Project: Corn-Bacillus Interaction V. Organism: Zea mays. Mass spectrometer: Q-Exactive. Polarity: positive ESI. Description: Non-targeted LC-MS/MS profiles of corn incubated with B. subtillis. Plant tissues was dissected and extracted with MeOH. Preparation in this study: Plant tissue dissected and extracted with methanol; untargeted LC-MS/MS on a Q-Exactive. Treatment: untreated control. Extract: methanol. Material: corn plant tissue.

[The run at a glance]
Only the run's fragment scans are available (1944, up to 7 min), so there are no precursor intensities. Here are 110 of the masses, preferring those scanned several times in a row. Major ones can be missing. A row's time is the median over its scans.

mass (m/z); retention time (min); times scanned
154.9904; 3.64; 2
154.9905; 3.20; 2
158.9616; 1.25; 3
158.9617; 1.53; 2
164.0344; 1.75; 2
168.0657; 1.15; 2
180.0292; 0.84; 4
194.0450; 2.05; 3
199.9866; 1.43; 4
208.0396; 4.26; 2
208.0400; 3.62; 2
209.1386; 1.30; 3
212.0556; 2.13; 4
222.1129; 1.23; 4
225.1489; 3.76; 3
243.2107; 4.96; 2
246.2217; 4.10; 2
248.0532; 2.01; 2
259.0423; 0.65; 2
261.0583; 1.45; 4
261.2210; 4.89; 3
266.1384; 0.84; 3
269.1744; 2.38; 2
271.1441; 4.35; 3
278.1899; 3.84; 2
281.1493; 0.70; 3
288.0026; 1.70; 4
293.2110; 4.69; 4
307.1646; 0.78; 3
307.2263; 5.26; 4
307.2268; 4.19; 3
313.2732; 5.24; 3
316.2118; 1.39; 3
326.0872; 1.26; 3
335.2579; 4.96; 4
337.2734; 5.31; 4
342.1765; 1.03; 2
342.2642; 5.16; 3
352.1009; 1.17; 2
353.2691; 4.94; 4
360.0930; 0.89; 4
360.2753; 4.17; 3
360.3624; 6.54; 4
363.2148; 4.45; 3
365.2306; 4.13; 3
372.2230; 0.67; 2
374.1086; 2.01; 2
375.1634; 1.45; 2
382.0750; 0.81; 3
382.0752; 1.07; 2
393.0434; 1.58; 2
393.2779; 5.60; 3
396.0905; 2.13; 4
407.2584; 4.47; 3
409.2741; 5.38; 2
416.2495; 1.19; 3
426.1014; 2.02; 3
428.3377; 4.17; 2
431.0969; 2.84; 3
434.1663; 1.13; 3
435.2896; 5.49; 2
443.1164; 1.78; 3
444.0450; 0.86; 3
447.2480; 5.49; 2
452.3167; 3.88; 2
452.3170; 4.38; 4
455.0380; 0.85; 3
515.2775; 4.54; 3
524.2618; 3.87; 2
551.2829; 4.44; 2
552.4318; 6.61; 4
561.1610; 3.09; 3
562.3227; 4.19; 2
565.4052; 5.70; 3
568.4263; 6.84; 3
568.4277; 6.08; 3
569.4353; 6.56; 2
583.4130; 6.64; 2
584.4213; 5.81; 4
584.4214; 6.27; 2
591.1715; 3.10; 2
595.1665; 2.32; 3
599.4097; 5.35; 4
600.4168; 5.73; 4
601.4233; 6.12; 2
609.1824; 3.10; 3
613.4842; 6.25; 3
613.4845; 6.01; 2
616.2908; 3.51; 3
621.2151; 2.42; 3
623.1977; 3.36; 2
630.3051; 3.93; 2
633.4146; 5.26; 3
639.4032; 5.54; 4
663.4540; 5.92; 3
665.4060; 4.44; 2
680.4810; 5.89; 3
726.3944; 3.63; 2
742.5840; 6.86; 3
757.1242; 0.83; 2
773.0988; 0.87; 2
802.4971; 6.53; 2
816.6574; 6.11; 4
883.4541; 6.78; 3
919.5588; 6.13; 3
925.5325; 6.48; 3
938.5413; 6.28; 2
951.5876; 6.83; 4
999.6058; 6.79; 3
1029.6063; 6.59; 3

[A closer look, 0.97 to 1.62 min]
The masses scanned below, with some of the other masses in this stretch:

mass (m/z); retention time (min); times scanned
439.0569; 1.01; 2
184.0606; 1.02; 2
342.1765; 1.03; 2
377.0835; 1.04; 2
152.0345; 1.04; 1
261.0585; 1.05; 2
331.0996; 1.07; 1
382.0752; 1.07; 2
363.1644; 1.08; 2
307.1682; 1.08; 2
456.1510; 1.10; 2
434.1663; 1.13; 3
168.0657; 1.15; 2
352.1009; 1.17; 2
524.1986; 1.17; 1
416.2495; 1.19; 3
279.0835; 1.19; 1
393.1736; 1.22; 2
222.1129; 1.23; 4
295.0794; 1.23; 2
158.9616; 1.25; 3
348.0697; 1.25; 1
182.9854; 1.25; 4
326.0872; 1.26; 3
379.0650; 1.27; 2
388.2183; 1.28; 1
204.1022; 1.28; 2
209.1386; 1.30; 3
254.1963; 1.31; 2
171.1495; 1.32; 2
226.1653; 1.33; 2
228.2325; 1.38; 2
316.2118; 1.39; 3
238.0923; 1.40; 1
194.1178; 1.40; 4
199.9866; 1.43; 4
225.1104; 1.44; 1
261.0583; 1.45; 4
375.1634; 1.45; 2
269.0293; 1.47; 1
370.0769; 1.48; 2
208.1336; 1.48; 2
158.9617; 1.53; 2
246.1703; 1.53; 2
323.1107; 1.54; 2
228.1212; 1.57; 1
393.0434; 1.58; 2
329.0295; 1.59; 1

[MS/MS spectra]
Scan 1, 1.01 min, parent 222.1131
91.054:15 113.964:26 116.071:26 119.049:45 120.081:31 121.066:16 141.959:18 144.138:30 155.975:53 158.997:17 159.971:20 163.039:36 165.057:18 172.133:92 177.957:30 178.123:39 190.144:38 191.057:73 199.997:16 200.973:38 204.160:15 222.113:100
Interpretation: Ion C12H16NO3+, likely [M+H]+ of C12H15NO3; structure open. Much of the strong signal is not assigned to this ion.

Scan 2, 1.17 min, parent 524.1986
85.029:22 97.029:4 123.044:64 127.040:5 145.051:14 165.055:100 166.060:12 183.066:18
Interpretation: Ion C21H34NO14+, likely [M+NH4]+ of C21H30O14; structure open. Class: Organooxygen compounds.
Candidates for C21H30O14 [M+NH4]+, with the chance of each: Perseitol Heptaacetate, CC(=O)OCC(OC(C)=O)C(OC(C)=O)C(OC(C)=O)C(OC(C)=O)C(COC(C)=O)OC(C)=O: 0.14; none of these: 0.86
Annotated peaks: 183.066 = C9H11O4+; 165.055 = C9H9O3+; 123.044 = C7H7O2+; 97.029 = C5H5O2+; 85.029 = C4H5O2+

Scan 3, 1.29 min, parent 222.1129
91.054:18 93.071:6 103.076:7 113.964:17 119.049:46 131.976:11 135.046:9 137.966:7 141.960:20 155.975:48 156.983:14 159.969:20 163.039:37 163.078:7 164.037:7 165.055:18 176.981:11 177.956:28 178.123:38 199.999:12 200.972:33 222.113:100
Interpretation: Composition C12H16NO3+; not identified further.

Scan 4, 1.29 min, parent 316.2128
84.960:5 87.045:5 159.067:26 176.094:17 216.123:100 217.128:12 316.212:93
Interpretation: [M+H]+ of C16H29NO5; best candidate, uncertain: COC(=O)CCC(=O)OCCN1C(C)(C)CC(O)CC1(C)C.
Candidates for C16H29NO5 [M+H]+, with the chance of each: COC(=O)CCC(=O)OCCN1C(C)(C)CC(O)CC1(C)C: 0.62; C=C(CC(=O)OC)OOCCN1C(C)(C)CC(O)CC1(C)C: 0.06; COC(=O)CCC(=O)OCCN1C(C)(C)CCC(O)C1(C)C: 0.03; none of these: 0.29
Annotated peaks: 316.212 = precursor; 216.123 = C10H18NO4+; 159.067 = C10H9NO+•; 87.045 = C4H7O2+

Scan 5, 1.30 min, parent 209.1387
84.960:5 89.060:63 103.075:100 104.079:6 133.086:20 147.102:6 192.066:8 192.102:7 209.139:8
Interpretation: [M+H]+ of C9H20O5; best candidate, uncertain: COCCOCCOCCOCCO. Class: Organooxygen compounds.
Candidates for C9H20O5 [M+H]+, with the chance of each: COCCOCCOCCOCCO: 0.68; none of these: 0.32
Annotated peaks: 209.139 = precursor; 147.102 = C7H15O3+ (loss of C2H6O2); 133.086 = C6H13O3+ (loss of C3H8O2); 103.075 = C5H11O2+; 89.060 = C4H9O2+

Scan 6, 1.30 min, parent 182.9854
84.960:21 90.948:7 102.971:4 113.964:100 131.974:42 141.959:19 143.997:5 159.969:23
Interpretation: Likely inorganic or metal-containing ion.

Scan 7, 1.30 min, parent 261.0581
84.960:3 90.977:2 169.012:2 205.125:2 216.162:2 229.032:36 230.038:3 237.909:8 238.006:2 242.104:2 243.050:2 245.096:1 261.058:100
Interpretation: Ion C8H14NaO8+, likely [M+Na]+ of C8H14O8; structure open.
Candidates for C8H14O8 [M+Na]+, with the chance of each: COC1(C(=O)O)OC(CO)C(O)C(O)C1O: 0.15; COC(C(O)C(=O)O)C(OC)C(O)C(=O)O (in silico): 0.05; none of these: 0.80
Annotated peaks: 261.058 = precursor; 229.032 = C7H10NaO7+ (loss of CH4O); 169.012 = C7H5O5+

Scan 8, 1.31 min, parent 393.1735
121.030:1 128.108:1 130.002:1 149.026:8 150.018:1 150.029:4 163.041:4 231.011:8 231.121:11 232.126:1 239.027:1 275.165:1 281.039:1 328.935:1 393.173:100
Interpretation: Ion formula probably C15H30NaO10+. A better scan would help confirm this.

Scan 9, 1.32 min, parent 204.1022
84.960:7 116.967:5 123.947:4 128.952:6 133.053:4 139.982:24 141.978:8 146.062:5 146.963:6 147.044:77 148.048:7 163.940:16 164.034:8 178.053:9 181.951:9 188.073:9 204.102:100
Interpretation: Ion formula probably C12H14NO2+.
Annotated peaks: 204.102 = precursor; 147.044 = C9H7O2+ (loss of C3H7N)

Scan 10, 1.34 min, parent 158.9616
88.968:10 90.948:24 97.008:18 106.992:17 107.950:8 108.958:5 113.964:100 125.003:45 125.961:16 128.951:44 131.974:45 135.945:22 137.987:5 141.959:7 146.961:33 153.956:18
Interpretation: Likely salt cluster ion.

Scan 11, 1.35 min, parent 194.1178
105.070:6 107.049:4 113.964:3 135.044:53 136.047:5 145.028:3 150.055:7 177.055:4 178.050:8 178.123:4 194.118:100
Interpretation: Ion C11H16NO2+, likely [M+H]+ of C11H15NO2; structure open.
Annotated peaks: 194.118 = precursor; 150.055 = C8H8NO2+ (loss of C3H8); 135.044 = C8H7O2+ (loss of C3H9N); 107.049 = C7H7O+ (loss of C4H9NO); 105.070 = C8H9+ (loss of C3H7NO2)

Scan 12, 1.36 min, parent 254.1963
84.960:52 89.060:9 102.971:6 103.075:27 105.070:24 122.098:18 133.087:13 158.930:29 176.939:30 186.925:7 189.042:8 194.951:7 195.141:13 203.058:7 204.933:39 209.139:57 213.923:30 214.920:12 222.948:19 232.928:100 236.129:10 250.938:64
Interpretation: Ion formula probably C11H28NO5+. A better scan would help confirm this. Much of the strong signal is not assigned to this ion.

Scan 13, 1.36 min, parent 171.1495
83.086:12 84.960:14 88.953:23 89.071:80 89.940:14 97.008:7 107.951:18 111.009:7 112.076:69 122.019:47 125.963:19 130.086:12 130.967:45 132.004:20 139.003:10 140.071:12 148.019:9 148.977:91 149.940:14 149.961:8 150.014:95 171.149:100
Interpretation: Ion formula probably C9H19N2O+. A better scan would help confirm this. Much of the strong signal is not assigned to this ion.

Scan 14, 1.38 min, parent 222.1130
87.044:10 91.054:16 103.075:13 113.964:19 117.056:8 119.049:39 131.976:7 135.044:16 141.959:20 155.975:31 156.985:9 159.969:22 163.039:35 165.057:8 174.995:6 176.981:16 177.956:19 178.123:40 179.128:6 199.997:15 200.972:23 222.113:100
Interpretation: Composition C12H16NO3+; not identified further.

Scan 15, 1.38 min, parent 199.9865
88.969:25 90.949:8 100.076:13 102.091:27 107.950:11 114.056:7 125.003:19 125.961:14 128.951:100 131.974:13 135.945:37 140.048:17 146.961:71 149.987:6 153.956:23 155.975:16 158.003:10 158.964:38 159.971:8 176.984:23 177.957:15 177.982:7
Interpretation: Likely inorganic or metal-containing ion.

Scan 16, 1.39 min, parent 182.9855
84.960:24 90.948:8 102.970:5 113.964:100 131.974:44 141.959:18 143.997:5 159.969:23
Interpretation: Likely inorganic or metal-containing ion.

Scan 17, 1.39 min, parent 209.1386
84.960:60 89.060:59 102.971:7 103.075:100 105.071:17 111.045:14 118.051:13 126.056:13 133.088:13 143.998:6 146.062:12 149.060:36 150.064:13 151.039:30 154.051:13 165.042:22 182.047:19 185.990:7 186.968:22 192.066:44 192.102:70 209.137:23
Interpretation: [M+H]+ of C9H20O5; best candidate, uncertain: COCCOCCOCCOCCO. Much of the strong signal is not assigned to this ion.

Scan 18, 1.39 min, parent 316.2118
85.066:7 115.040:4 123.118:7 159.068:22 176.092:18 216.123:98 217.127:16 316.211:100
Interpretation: [M+H]+ of C16H29NO5; best candidate, uncertain: COC(=O)CCC(=O)OCCN1C(C)(C)CC(O)CC1(C)C.
Candidates for C16H29NO5 [M+H]+, with the chance of each: COC(=O)CCC(=O)OCCN1C(C)(C)CC(O)CC1(C)C: 0.64; C=C(CC(=O)OC)OOCCN1C(C)(C)CC(O)CC1(C)C: 0.06; COC(=O)CCC(=O)OCCN1C(C)(C)CCC(O)C1(C)C: 0.03; none of these: 0.27
Annotated peaks: 316.211 = precursor; 216.123 = C10H18NO4+; 176.092 = C7H14NO4+; 159.068 = C10H9NO+•; 85.066 = C5H9O+

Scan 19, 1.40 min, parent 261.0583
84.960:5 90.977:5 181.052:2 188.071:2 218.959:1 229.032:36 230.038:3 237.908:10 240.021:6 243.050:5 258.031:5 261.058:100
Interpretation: Ion C8H14NaO8+, likely [M+Na]+ of C8H14O8; structure open.
Candidates for C8H14O8 [M+Na]+, with the chance of each: COC1(C(=O)O)OC(CO)C(O)C(O)C1O: 0.15; COC(C(O)C(=O)O)C(OC)C(O)C(=O)O (in silico): 0.05; none of these: 0.80
Annotated peaks: 261.058 = precursor; 229.032 = C7H10NaO7+ (loss of CH4O)

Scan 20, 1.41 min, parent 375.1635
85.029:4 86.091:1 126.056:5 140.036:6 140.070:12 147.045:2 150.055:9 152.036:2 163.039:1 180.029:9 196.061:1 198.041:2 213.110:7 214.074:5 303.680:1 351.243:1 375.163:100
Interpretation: Ion formula probably C15H28NaO9+. This ion alone may not settle the call.

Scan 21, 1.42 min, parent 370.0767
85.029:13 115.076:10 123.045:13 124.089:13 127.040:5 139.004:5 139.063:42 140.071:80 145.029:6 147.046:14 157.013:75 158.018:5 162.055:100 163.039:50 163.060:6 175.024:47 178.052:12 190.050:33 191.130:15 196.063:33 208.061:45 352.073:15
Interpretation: Ion C15H16NO10+, likely [M+H]+ of C15H15NO10; structure open. A better scan would help confirm this.
Annotated peaks: 208.061 = C10H10NO4+; 190.050 = C10H8NO3+; 175.024 = C6H7O6+; 163.039 = C9H7O3+; 162.055 = C9H8NO2+; 157.013 = C6H5O5+; 145.029 = C9H5O2+; 140.071 = C7H10NO2+; 139.063 = C7H9NO2+•; 115.076 = C6H11O2+; 85.029 = C4H5O2+

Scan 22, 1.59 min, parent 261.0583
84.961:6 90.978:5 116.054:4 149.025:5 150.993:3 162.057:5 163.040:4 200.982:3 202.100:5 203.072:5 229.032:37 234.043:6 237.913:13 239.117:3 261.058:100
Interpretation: Ion formula probably C8H14NaO8+. A better scan would help confirm this.

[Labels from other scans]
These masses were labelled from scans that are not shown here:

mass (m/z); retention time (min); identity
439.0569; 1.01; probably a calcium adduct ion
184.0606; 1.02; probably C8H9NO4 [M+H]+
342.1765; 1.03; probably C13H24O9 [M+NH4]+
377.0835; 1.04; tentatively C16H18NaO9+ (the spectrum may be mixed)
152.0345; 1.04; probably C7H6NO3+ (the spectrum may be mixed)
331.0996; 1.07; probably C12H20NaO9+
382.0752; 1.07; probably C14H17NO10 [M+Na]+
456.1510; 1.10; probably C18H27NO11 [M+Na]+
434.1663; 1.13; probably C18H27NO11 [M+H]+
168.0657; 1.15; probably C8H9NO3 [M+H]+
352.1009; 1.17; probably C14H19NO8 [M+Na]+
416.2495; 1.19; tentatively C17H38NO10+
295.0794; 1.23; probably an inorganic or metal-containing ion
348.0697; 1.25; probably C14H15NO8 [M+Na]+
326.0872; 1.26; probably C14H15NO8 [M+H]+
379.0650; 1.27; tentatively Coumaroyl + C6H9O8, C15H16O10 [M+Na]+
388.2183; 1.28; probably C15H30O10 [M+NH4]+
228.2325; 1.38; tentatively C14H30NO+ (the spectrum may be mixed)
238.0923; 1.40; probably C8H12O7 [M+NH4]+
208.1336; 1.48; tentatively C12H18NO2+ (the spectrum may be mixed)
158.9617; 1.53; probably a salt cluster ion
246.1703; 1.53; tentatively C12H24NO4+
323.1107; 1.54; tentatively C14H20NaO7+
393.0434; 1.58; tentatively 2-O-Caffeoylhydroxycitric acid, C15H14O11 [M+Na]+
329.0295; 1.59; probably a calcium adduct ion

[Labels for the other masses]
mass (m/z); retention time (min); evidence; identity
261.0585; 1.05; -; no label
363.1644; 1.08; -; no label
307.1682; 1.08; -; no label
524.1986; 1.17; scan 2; probably C21H30O14 [M+NH4]+
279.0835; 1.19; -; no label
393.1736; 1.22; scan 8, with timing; probably [M+Na]+ of the molecule that gives 388.2183 (C15H30O10)
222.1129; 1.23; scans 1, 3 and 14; probably C12H15NO3 [M+H]+ (the spectrum may be mixed)
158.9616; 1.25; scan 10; probably a salt cluster ion
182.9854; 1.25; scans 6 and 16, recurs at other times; probably an inorganic or metal-containing ion (perhaps background, or a peak's tail)
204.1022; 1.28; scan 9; tentatively C12H14NO2+
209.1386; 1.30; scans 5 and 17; tentatively COCCOCCOCCOCCO, C9H20O5 [M+H]+, usually a lab contaminant
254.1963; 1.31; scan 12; tentatively C11H28NO5+ (the spectrum may be mixed)
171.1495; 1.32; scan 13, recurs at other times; tentatively C9H19N2O+ (the spectrum may be mixed) (perhaps background, or a peak's tail)
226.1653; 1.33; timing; probably [M+NH4]+ of the molecule that gives 209.1386 (tentatively COCCOCCOCCOCCO), usually a lab contaminant
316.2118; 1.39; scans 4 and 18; tentatively COC(=O)CCC(=O)OCCN1C(C)(C)CC(O)CC1(C)C, C16H29NO5 [M+H]+, usually a lab contaminant
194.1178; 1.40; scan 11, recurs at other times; probably C11H15NO2 [M+H]+ (perhaps background, or a peak's tail)
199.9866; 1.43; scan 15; probably an inorganic or metal-containing ion
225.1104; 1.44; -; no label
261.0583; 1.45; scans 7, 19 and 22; probably C8H14O8 [M+Na]+
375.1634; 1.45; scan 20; tentatively C15H28NaO9+
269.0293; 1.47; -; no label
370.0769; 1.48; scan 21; probably C15H15NO10 [M+H]+
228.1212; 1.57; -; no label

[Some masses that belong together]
- At 1.28 min, 2 masses probably come from one molecule, C15H30O10: 388.2183 [M+NH4]+ and 393.1736 [M+Na]+.
- At 1.30 min, 2 masses probably come from one molecule, tentatively COCCOCCOCCOCCO (C9H20O5), usually a lab contaminant: 209.1386 [M+H]+ and 226.1653 [M+NH4]+.